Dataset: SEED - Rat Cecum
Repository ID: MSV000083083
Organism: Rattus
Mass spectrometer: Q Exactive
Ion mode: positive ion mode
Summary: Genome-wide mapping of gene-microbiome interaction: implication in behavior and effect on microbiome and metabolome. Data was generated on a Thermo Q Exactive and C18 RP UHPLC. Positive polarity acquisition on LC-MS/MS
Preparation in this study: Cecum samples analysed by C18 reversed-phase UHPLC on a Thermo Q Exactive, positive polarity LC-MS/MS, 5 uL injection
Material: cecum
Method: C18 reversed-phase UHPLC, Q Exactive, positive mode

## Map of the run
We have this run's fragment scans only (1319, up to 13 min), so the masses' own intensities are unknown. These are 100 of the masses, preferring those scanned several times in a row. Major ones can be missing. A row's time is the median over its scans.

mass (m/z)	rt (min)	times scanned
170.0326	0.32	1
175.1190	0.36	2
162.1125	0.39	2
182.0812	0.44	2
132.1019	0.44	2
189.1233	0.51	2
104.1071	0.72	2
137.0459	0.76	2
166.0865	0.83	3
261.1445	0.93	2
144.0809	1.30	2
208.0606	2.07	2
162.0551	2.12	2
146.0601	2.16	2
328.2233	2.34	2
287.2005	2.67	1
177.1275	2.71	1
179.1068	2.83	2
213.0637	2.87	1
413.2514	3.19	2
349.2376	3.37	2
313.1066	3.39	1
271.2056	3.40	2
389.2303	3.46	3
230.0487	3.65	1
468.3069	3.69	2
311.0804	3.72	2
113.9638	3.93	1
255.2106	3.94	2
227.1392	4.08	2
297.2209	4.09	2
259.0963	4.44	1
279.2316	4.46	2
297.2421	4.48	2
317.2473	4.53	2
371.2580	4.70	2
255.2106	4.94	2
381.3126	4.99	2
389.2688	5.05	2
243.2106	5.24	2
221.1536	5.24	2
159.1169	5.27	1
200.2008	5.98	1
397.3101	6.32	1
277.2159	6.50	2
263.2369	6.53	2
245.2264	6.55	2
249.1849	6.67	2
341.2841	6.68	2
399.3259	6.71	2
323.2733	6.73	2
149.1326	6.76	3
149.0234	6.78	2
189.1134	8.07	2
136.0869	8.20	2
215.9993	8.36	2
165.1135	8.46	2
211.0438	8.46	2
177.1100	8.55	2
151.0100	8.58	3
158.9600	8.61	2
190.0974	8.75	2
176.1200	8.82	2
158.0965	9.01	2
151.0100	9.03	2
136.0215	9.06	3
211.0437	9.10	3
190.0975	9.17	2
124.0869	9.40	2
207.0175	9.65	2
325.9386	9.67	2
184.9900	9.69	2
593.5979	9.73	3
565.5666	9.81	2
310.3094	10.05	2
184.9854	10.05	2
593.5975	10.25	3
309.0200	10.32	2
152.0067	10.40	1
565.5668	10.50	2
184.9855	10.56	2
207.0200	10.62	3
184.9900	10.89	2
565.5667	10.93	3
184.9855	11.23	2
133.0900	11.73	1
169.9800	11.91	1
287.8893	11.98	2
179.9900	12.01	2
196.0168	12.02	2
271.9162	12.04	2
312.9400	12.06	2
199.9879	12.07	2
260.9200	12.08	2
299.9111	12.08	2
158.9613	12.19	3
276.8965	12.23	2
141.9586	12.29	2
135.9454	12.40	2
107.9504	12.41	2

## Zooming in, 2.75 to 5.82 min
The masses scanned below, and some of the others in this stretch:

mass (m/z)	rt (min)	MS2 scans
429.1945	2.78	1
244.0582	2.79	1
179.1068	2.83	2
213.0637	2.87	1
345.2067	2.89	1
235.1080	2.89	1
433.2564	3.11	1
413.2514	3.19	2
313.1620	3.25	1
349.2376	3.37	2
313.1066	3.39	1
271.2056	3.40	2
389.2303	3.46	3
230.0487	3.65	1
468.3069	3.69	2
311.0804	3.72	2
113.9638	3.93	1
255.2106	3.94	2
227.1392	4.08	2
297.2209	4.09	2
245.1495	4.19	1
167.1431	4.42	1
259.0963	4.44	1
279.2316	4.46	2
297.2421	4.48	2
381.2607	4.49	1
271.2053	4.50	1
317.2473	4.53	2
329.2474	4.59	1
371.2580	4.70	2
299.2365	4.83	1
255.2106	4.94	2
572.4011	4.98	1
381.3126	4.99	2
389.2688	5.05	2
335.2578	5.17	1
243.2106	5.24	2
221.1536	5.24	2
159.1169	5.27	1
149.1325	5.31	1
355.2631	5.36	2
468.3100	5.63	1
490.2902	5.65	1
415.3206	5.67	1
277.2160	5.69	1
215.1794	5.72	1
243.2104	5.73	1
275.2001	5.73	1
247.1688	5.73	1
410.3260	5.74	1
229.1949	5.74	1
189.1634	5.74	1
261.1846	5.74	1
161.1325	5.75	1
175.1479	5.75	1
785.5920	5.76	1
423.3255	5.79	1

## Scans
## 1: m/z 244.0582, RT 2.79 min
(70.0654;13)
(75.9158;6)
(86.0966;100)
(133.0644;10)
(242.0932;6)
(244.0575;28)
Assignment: Ion formula C11H11NNaO4+; adduct and structure open. Another ion of the same compound would help confirm this. Much of the strong signal is not assigned to this ion.

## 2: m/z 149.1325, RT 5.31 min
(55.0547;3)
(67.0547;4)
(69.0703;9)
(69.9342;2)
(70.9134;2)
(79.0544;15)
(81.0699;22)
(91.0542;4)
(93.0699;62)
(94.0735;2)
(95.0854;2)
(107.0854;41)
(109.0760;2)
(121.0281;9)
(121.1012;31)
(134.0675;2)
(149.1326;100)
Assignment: Ion formula C11H17+; adduct and structure open. Estimated probability 1.00.
Annotated peaks: 55.0547 = C4H7+ (loss of C7H10); 67.0547 = C5H7+ (loss of C6H10); 69.0703 = C5H9+ (loss of C6H8); 79.0544 = C6H7+ (loss of C5H10); 81.0699 = C6H9+ (loss of C5H8); 91.0542 = C7H7+ (loss of C4H10); 93.0699 = C7H9+ (loss of C4H8); 107.0854 = C8H11+ (loss of C3H6); 121.1012 = C9H13+ (loss of C2H4); 149.1326 = C11H17+ precursor

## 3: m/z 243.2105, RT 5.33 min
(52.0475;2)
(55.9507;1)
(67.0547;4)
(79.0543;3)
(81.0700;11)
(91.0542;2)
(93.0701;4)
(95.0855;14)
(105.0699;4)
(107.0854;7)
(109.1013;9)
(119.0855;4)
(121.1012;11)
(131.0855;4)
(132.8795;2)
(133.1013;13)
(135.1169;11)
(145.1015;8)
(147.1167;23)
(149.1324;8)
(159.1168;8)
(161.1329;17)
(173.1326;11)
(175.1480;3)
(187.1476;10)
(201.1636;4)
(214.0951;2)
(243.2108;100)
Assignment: Ion formula C18H27+; adduct and structure open. Estimated probability 1.00.
Annotated peaks: 67.0547 = C5H7+; 79.0543 = C6H7+; 81.0700 = C6H9+; 91.0542 = C7H7+; 93.0701 = C7H9+; 95.0855 = C7H11+; 105.0699 = C8H9+; 107.0854 = C8H11+; 109.1013 = C8H13+; 119.0855 = C9H11+; 121.1012 = C9H13+; 131.0855 = C10H11+; 133.1013 = C10H13+; 135.1169 = C10H15+; 145.1015 = C11H13+ (loss of C7H14); 147.1167 = C11H15+ (loss of C7H12); 149.1324 = C11H17+ (loss of C7H10); 159.1168 = C12H15+ (loss of C6H12); 161.1329 = C12H17+ (loss of C6H10); 173.1326 = C13H17+ (loss of C5H10); 175.1480 = C13H19+ (loss of C5H8); 187.1476 = C14H19+ (loss of C4H8); 201.1636 = C15H21+ (loss of C3H6); 243.2108 = C18H27+ precursor

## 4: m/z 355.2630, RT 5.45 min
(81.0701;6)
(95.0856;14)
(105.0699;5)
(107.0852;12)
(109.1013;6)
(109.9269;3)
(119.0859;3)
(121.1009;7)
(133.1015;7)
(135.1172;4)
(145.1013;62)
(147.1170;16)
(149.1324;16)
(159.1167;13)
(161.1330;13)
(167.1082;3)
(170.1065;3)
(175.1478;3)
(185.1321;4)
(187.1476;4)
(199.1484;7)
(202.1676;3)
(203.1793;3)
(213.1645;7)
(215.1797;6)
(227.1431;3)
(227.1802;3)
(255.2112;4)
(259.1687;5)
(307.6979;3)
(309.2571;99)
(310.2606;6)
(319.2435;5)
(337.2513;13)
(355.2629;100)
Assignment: Ion formula C24H35O2+; adduct and structure open. Estimated probability 1.00.
Annotated peaks: 81.0701 = C6H9+; 95.0856 = C7H11+; 105.0699 = C8H9+; 107.0852 = C8H11+; 109.1013 = C8H13+; 121.1009 = C9H13+; 133.1015 = C10H13+; 145.1013 = C11H13+; 147.1170 = C11H15+; 149.1324 = C11H17+; 159.1167 = C12H15+; 161.1330 = C12H17+; 185.1321 = C14H17+; 199.1484 = C15H19+; 213.1645 = C16H21+; 215.1797 = C16H23+; 259.1687 = C17H23O2+ (loss of C7H12); 309.2571 = C23H33+ (loss of CH2O2); 355.2629 = C24H35O2+ precursor

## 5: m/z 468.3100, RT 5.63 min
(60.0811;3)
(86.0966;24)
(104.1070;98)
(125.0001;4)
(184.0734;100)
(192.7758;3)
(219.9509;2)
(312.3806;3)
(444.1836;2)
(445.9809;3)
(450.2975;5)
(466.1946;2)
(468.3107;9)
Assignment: lysophosphatidylcholine; LPC 14:0; C22H46NO7P; [M+H]+.
Annotated peaks: 86.0966 = C5H12N+; 104.1070 = C5H14NO+; 125.0001 = C2H6O4P+; 184.0734 = C5H15NO4P+; 450.2975 = C22H45NO6P+ (loss of H2O); 468.3107 = C22H47NO7P+ precursor

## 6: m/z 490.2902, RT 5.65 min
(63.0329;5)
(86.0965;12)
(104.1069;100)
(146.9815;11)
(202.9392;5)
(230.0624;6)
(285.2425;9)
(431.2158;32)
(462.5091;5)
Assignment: Comes out with scan 5, and the two masses fit one molecule, C22H46NO7P, as [M+H]+ there and [M+Na]+ here. [M+Na]+ of LPC 14:0, C22H46NO7P; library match, given at the level the spectrum supports. Branching and the place of the chain on the backbone are not determined.
Annotated peaks: 86.0965 = C5H12N+; 104.1069 = C5H14NO+; 146.9815 = C2H5NaO4P+; 285.2425 = C17H33O3+; 431.2158 = C19H37NaO7P+ (loss of C3H9N)

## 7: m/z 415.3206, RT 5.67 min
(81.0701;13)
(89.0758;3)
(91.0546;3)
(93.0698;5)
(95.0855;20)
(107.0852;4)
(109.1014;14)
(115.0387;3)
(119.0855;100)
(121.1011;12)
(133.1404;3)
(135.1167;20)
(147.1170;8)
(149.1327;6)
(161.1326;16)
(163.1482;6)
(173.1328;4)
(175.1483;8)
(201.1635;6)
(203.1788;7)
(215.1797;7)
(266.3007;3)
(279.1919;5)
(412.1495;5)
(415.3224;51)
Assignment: Ion formula C27H43O3+; adduct and structure open. Estimated probability 1.00.
Annotated peaks: 81.0701 = C6H9+; 93.0698 = C7H9+; 95.0855 = C7H11+; 107.0852 = C8H11+; 109.1014 = C8H13+; 119.0855 = C9H11+; 121.1011 = C9H13+; 135.1167 = C10H15+; 147.1170 = C11H15+; 149.1327 = C11H17+; 161.1326 = C12H17+; 163.1482 = C12H19+; 175.1483 = C13H19+; 201.1635 = C15H21+; 203.1788 = C15H23+; 215.1797 = C16H23+; 415.3224 = C27H43O3+ precursor

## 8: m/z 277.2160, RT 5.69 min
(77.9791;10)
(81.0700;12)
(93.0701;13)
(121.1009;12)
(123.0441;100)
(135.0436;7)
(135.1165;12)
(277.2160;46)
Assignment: Ion formula C18H29O2+; adduct and structure open. Estimated probability 0.99.
Annotated peaks: 81.0700 = C6H9+; 93.0701 = C7H9+; 121.1009 = C9H13+; 123.0441 = C7H7O2+; 135.0436 = C8H7O2+; 135.1165 = C10H15+; 277.2160 = C18H29O2+ precursor

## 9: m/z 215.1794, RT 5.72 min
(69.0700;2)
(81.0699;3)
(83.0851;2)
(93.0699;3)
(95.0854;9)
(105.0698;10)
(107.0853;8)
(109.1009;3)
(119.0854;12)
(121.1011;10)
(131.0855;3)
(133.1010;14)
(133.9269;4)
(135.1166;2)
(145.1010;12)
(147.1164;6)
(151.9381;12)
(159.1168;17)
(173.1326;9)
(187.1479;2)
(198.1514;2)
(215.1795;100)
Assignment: Ion formula C16H23+; adduct and structure open. Estimated probability 1.00.
Annotated peaks: 69.0700 = C5H9+; 81.0699 = C6H9+; 83.0851 = C6H11+; 93.0699 = C7H9+; 95.0854 = C7H11+; 105.0698 = C8H9+; 107.0853 = C8H11+; 109.1009 = C8H13+; 119.0854 = C9H11+ (loss of C7H12); 121.1011 = C9H13+ (loss of C7H10); 131.0855 = C10H11+ (loss of C6H12); 133.1010 = C10H13+ (loss of C6H10); 135.1166 = C10H15+ (loss of C6H8); 145.1010 = C11H13+ (loss of C5H10); 147.1164 = C11H15+ (loss of C5H8); 159.1168 = C12H15+ (loss of C4H8); 173.1326 = C13H17+ (loss of C3H6); 187.1479 = C14H19+ (loss of C2H4); 215.1795 = C16H23+ precursor

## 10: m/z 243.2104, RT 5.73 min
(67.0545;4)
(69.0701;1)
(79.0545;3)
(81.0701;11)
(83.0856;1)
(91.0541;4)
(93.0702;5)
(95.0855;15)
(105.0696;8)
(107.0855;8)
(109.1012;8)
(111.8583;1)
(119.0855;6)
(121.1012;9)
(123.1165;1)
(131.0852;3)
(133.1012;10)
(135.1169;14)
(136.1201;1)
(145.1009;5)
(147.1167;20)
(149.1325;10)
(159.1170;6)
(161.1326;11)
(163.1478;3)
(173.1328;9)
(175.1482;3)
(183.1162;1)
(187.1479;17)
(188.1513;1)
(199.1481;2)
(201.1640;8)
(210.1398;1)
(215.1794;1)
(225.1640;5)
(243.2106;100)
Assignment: Ion formula C18H27+; adduct and structure open. Estimated probability 1.00.
Annotated peaks: 67.0545 = C5H7+; 69.0701 = C5H9+; 79.0545 = C6H7+; 81.0701 = C6H9+; 91.0541 = C7H7+; 93.0702 = C7H9+; 95.0855 = C7H11+; 105.0696 = C8H9+; 107.0855 = C8H11+; 109.1012 = C8H13+; 119.0855 = C9H11+; 121.1012 = C9H13+; 123.1165 = C9H15+; 131.0852 = C10H11+; 133.1012 = C10H13+; 135.1169 = C10H15+; 145.1009 = C11H13+ (loss of C7H14); 147.1167 = C11H15+ (loss of C7H12); 149.1325 = C11H17+ (loss of C7H10); 159.1170 = C12H15+ (loss of C6H12); 161.1326 = C12H17+ (loss of C6H10); 163.1478 = C12H19+ (loss of C6H8); 173.1328 = C13H17+ (loss of C5H10); 175.1482 = C13H19+ (loss of C5H8); 187.1479 = C14H19+ (loss of C4H8); 199.1481 = C15H19+ (loss of C3H8); 201.1640 = C15H21+ (loss of C3H6); 215.1794 = C16H23+ (loss of C2H4); 243.2106 = C18H27+ precursor

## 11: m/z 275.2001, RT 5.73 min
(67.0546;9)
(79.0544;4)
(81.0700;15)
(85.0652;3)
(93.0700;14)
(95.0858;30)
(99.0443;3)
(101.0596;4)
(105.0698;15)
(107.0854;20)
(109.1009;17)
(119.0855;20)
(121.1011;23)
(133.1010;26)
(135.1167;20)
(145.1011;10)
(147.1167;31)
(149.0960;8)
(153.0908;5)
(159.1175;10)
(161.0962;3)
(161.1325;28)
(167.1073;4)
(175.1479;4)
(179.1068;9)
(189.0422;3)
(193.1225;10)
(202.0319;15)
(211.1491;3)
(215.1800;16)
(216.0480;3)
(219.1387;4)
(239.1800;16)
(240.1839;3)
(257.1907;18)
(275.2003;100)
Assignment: Ion formula C18H27O2+; adduct and structure open. Estimated probability 1.00.
Annotated peaks: 67.0546 = C5H7+; 79.0544 = C6H7+; 81.0700 = C6H9+; 85.0652 = C5H9O+; 93.0700 = C7H9+; 95.0858 = C7H11+; 99.0443 = C5H7O2+; 101.0596 = C5H9O2+; 105.0698 = C8H9+; 107.0854 = C8H11+; 109.1009 = C8H13+; 119.0855 = C9H11+; 121.1011 = C9H13+; 133.1010 = C10H13+; 135.1167 = C10H15+; 145.1011 = C11H13+; 147.1167 = C11H15+; 149.0960 = C10H13O+; 153.0908 = C9H13O2+; 159.1175 = C12H15+; 161.0962 = C11H13O+; 161.1325 = C12H17+; 167.1073 = C10H15O2+; 175.1479 = C13H19+; 179.1068 = C11H15O2+ (loss of C7H12); 193.1225 = C12H17O2+ (loss of C6H10); 211.1491 = C16H19+; 215.1800 = C16H23+ (loss of C2H4O2); 219.1387 = C14H19O2+ (loss of C4H8); 239.1800 = C18H23+ (loss of 2 H2O); 257.1907 = C18H25O+ (loss of H2O); 275.2003 = C18H27O2+ precursor

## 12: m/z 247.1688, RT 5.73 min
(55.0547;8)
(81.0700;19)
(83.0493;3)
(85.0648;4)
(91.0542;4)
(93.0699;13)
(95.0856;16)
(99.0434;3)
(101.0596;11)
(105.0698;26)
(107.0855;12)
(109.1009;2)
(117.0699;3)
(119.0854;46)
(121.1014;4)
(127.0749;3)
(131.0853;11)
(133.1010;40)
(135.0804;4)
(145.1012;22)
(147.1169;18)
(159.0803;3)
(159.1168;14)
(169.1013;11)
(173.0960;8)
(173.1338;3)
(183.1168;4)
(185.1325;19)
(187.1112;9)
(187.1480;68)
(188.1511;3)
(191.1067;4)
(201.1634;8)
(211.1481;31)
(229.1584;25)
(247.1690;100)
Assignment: Ion formula C16H23O2+; adduct and structure open. Estimated probability 1.00.
Annotated peaks: 55.0547 = C4H7+; 81.0700 = C6H9+; 83.0493 = C5H7O+; 85.0648 = C5H9O+; 91.0542 = C7H7+; 93.0699 = C7H9+; 95.0856 = C7H11+; 99.0434 = C5H7O2+; 101.0596 = C5H9O2+; 105.0698 = C8H9+; 107.0855 = C8H11+; 117.0699 = C9H9+; 119.0854 = C9H11+; 121.1014 = C9H13+; 131.0853 = C10H11+; 133.1010 = C10H13+; 135.0804 = C9H11O+; 145.1012 = C11H13+; 147.1169 = C11H15+; 159.0803 = C11H11O+ (loss of C5H12O); 159.1168 = C12H15+ (loss of C4H8O2); 169.1013 = C13H13+; 173.0960 = C12H13O+ (loss of C4H10O); 183.1168 = C14H15+; 185.1325 = C14H17+ (loss of C2H6O2); 187.1112 = C13H15O+ (loss of C3H8O); 187.1480 = C14H19+ (loss of C2H4O2); 191.1067 = C12H15O2+ (loss of C4H8); 201.1634 = C15H21+ (loss of CH2O2); 211.1481 = C16H19+ (loss of 2 H2O); 229.1584 = C16H21O+ (loss of H2O); 247.1690 = C16H23O2+ precursor

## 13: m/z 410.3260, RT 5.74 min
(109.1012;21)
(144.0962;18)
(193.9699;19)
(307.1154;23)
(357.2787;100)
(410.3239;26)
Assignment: Ion formula C24H44NO4+; adduct and structure open. Estimated probability 0.92.
Annotated peaks: 109.1012 = C8H13+; 357.2787 = C24H37O2+ (loss of 2 H2O + NH3); 410.3239 = C24H44NO4+ precursor
Structure candidates for C24H40O4 [M+NH4]+, most likely first: Hyodeoxycholic acid, CC(CCC(=O)O)C1CCC2C3CC(O)C4CC(O)CCC4(C)C3CCC12C (0.32); Isodeoxycholic acid, CC(CCC(=O)O)C1CCC2C3C(O)CC4CCCCC4(C)C3CC(O)C12C (0.04); CC(CCC(=O)O)C1C(O)(O)CC2C3CCC4CCCCC4(C)C3CCC21C (0.03); none of these (0.61)

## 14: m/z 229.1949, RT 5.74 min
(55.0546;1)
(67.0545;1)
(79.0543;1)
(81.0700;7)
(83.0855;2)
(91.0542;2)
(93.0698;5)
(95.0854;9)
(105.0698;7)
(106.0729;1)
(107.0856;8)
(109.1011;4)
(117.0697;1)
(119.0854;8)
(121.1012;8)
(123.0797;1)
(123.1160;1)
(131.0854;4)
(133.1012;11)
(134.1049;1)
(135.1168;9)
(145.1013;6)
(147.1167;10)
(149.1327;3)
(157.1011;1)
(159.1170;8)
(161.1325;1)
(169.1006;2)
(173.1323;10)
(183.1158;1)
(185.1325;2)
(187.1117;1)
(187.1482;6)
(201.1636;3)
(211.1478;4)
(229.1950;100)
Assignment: Ion formula C17H25+; adduct and structure open. Estimated probability 0.99.
Annotated peaks: 55.0546 = C4H7+; 67.0545 = C5H7+; 79.0543 = C6H7+; 81.0700 = C6H9+; 83.0855 = C6H11+; 91.0542 = C7H7+; 93.0698 = C7H9+; 95.0854 = C7H11+; 105.0698 = C8H9+; 107.0856 = C8H11+; 109.1011 = C8H13+; 117.0697 = C9H9+; 119.0854 = C9H11+; 121.1012 = C9H13+; 123.1160 = C9H15+; 131.0854 = C10H11+ (loss of C7H14); 133.1012 = C10H13+ (loss of C7H12); 135.1168 = C10H15+ (loss of C7H10); 145.1013 = C11H13+ (loss of C6H12); 147.1167 = C11H15+ (loss of C6H10); 149.1327 = C11H17+ (loss of C6H8); 157.1011 = C12H13+ (loss of C5H12); 159.1170 = C12H15+ (loss of C5H10); 161.1325 = C12H17+ (loss of C5H8); 173.1323 = C13H17+ (loss of C4H8); 185.1325 = C14H17+ (loss of C3H8); 187.1482 = C14H19+ (loss of C3H6); 201.1636 = C15H21+ (loss of C2H4); 229.1950 = C17H25+ precursor

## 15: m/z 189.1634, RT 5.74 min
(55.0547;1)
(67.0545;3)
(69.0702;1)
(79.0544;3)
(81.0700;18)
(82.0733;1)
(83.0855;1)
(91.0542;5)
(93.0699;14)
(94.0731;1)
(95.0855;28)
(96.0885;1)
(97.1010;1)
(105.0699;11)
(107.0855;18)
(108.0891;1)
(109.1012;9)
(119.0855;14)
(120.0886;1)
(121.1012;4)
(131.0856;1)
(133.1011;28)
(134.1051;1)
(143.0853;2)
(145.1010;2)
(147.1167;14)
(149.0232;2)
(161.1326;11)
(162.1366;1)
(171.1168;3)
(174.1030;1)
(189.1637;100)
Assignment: Ion formula C14H21+; adduct and structure open. Estimated probability 1.00.
Annotated peaks: 67.0545 = C5H7+; 79.0544 = C6H7+; 81.0700 = C6H9+; 91.0542 = C7H7+ (loss of C7H14); 93.0699 = C7H9+ (loss of C7H12); 95.0855 = C7H11+ (loss of C7H10); 105.0699 = C8H9+ (loss of C6H12); 107.0855 = C8H11+ (loss of C6H10); 109.1012 = C8H13+ (loss of C6H8); 119.0855 = C9H11+ (loss of C5H10); 121.1012 = C9H13+ (loss of C5H8); 133.1011 = C10H13+ (loss of C4H8); 145.1010 = C11H13+ (loss of C3H8); 147.1167 = C11H15+ (loss of C3H6); 161.1326 = C12H17+ (loss of C2H4); 189.1637 = C14H21+ precursor

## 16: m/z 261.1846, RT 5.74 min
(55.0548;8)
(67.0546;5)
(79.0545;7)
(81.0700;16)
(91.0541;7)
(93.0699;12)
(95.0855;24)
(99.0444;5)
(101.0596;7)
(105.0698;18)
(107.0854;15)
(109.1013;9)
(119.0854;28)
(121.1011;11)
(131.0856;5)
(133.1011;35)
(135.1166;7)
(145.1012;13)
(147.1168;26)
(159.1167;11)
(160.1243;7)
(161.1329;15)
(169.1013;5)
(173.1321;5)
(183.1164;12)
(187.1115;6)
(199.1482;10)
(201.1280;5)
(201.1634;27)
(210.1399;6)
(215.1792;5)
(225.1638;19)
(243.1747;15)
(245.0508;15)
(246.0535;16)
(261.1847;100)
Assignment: Ion formula C17H25O2+; adduct and structure open. Estimated probability 1.00.
Annotated peaks: 55.0548 = C4H7+; 67.0546 = C5H7+; 79.0545 = C6H7+; 81.0700 = C6H9+; 91.0541 = C7H7+; 93.0699 = C7H9+; 95.0855 = C7H11+; 99.0444 = C5H7O2+; 101.0596 = C5H9O2+; 105.0698 = C8H9+; 107.0854 = C8H11+; 109.1013 = C8H13+; 119.0854 = C9H11+; 121.1011 = C9H13+; 131.0856 = C10H11+; 133.1011 = C10H13+; 135.1166 = C10H15+; 145.1012 = C11H13+; 147.1168 = C11H15+; 159.1167 = C12H15+; 160.1243 = C12H16+•; 161.1329 = C12H17+; 173.1321 = C13H17+ (loss of C4H8O2); 183.1164 = C14H15+; 187.1115 = C13H15O+ (loss of C4H10O); 199.1482 = C15H19+ (loss of C2H6O2); 201.1280 = C14H17O+ (loss of C3H8O); 201.1634 = C15H21+ (loss of C2H4O2); 210.1399 = C16H18+•; 215.1792 = C16H23+ (loss of CH2O2); 225.1638 = C17H21+ (loss of 2 H2O); 243.1747 = C17H23O+ (loss of H2O); 261.1847 = C17H25O2+ precursor

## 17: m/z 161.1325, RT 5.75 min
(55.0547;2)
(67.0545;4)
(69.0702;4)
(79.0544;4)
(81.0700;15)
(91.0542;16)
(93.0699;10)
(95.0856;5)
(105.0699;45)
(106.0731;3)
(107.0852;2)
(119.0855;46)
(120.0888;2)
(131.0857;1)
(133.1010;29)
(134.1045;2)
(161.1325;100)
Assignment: Ion formula C12H17+; adduct and structure open. Estimated probability 0.99.
Annotated peaks: 55.0547 = C4H7+; 67.0545 = C5H7+ (loss of C7H10); 69.0702 = C5H9+ (loss of C7H8); 79.0544 = C6H7+ (loss of C6H10); 81.0700 = C6H9+ (loss of C6H8); 91.0542 = C7H7+ (loss of C5H10); 93.0699 = C7H9+ (loss of C5H8); 95.0856 = C7H11+ (loss of C5H6); 105.0699 = C8H9+ (loss of C4H8); 107.0852 = C8H11+ (loss of C4H6); 119.0855 = C9H11+ (loss of C3H6); 133.1010 = C10H13+ (loss of C2H4); 161.1325 = C12H17+ precursor

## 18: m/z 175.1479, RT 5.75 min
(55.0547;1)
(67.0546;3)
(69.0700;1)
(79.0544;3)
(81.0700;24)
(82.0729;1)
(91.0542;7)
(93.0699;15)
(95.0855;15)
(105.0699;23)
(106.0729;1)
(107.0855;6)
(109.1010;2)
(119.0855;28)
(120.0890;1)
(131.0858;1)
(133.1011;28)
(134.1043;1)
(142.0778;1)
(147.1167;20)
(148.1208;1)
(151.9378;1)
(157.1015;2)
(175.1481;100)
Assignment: Ion formula C13H19+; adduct and structure open. Estimated probability 1.00.
Annotated peaks: 67.0546 = C5H7+; 79.0544 = C6H7+ (loss of C7H12); 81.0700 = C6H9+ (loss of C7H10); 91.0542 = C7H7+ (loss of C6H12); 93.0699 = C7H9+ (loss of C6H10); 95.0855 = C7H11+ (loss of C6H8); 105.0699 = C8H9+ (loss of C5H10); 107.0855 = C8H11+ (loss of C5H8); 109.1010 = C8H13+ (loss of C5H6); 119.0855 = C9H11+ (loss of C4H8); 133.1011 = C10H13+ (loss of C3H6); 147.1167 = C11H15+ (loss of C2H4); 175.1481 = C13H19+ precursor

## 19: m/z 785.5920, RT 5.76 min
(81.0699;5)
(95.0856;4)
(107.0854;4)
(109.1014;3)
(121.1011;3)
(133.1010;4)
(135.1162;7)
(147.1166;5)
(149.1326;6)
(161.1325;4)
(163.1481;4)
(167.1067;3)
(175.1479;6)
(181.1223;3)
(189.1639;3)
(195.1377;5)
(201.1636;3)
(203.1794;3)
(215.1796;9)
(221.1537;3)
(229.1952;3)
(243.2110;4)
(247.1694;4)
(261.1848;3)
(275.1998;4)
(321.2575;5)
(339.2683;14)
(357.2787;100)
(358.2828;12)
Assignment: Ion formula C48H81O8+; adduct and structure open. Estimated probability 1.00. Likely class: Steroids and steroid derivatives.
Annotated peaks: 81.0699 = C6H9+; 95.0856 = C7H11+; 107.0854 = C8H11+; 135.1162 = C10H15+; 147.1166 = C11H15+; 149.1326 = C11H17+; 161.1325 = C12H17+; 175.1479 = C13H19+; 195.1377 = C12H19O2+; 215.1796 = C16H23+; 243.2110 = C18H27+; 247.1694 = C16H23O2+; 275.1998 = C18H27O2+; 321.2575 = C24H33+; 339.2683 = C24H35O+; 357.2787 = C24H37O2+

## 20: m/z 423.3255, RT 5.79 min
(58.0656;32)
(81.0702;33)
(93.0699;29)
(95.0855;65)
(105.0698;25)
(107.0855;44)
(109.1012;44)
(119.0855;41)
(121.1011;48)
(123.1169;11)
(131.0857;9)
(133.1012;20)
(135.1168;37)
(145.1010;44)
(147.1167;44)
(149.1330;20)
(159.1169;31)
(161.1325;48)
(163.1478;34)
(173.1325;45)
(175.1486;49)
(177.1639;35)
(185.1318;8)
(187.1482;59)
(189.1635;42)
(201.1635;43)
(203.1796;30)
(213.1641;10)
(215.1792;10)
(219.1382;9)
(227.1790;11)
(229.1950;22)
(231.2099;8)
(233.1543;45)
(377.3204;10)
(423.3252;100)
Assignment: Ion formula C29H43O2+; adduct and structure open. Estimated probability 1.00.
Annotated peaks: 81.0702 = C6H9+; 93.0699 = C7H9+; 95.0855 = C7H11+; 105.0698 = C8H9+; 107.0855 = C8H11+; 109.1012 = C8H13+; 119.0855 = C9H11+; 121.1011 = C9H13+; 123.1169 = C9H15+; 131.0857 = C10H11+; 133.1012 = C10H13+; 135.1168 = C10H15+; 145.1010 = C11H13+; 147.1167 = C11H15+; 149.1330 = C11H17+; 159.1169 = C12H15+; 161.1325 = C12H17+; 163.1478 = C12H19+; 173.1325 = C13H17+; 175.1486 = C13H19+; 177.1639 = C13H21+; 185.1318 = C14H17+; 187.1482 = C14H19+; 189.1635 = C14H21+; 201.1635 = C15H21+; 203.1796 = C15H23+; 213.1641 = C16H21+; 215.1792 = C16H23+; 219.1382 = C14H19O2+; 227.1790 = C17H23+; 229.1950 = C17H25+; 231.2099 = C17H27+; 233.1543 = C15H21O2+; 377.3204 = C28H41+ (loss of CH2O2); 423.3252 = C29H43O2+ precursor

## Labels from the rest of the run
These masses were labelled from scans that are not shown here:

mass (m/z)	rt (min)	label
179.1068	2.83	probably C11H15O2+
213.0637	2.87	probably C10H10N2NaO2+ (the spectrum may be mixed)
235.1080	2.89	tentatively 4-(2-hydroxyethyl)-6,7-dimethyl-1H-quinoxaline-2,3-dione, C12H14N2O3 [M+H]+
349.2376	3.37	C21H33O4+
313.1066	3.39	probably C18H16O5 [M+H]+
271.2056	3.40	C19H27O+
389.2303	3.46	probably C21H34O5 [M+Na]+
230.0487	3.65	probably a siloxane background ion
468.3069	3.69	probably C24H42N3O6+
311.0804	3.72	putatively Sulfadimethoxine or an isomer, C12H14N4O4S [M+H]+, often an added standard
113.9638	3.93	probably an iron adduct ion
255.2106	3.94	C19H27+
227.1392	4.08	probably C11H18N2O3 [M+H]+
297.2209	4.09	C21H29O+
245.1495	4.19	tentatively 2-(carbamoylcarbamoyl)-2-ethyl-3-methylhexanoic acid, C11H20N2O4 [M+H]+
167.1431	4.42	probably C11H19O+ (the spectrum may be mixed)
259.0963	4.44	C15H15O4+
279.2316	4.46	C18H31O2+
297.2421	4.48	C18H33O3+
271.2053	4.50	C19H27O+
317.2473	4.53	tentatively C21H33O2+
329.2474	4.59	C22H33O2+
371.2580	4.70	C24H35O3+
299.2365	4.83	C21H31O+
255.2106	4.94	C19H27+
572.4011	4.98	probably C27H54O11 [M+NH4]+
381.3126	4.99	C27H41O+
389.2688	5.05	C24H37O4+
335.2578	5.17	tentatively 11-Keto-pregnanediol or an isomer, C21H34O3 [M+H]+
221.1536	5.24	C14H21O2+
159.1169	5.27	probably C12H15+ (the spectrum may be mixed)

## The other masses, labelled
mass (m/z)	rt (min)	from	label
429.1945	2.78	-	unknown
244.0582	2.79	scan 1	probably C11H11NNaO4+ (the spectrum may be mixed)
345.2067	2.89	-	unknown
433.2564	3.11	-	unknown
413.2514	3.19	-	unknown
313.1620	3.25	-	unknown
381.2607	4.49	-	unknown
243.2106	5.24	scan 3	C18H27+
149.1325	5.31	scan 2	C11H17+
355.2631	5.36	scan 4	C24H35O2+
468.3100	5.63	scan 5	LPC 14:0, C22H46NO7P [M+H]+
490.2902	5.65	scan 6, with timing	probably [M+Na]+ of the molecule that gives 468.3100 (LPC 14:0)
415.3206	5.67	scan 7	C27H43O3+
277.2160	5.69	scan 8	C18H29O2+
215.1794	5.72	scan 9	C16H23+
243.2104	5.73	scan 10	C18H27+
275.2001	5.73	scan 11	C18H27O2+
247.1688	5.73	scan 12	C16H23O2+
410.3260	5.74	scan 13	C24H44NO4+
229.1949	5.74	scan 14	C17H25+
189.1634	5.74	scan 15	C14H21+
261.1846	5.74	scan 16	C17H25O2+
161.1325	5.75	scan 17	C12H17+
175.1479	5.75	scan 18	C13H19+
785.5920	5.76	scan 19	C48H81O8+
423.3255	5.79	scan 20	C29H43O2+

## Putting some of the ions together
- At 5.63 min, 2 masses probably come from one molecule, LPC 14:0 (C22H46NO7P): 468.3100 [M+H]+ and 490.2902 [M+Na]+.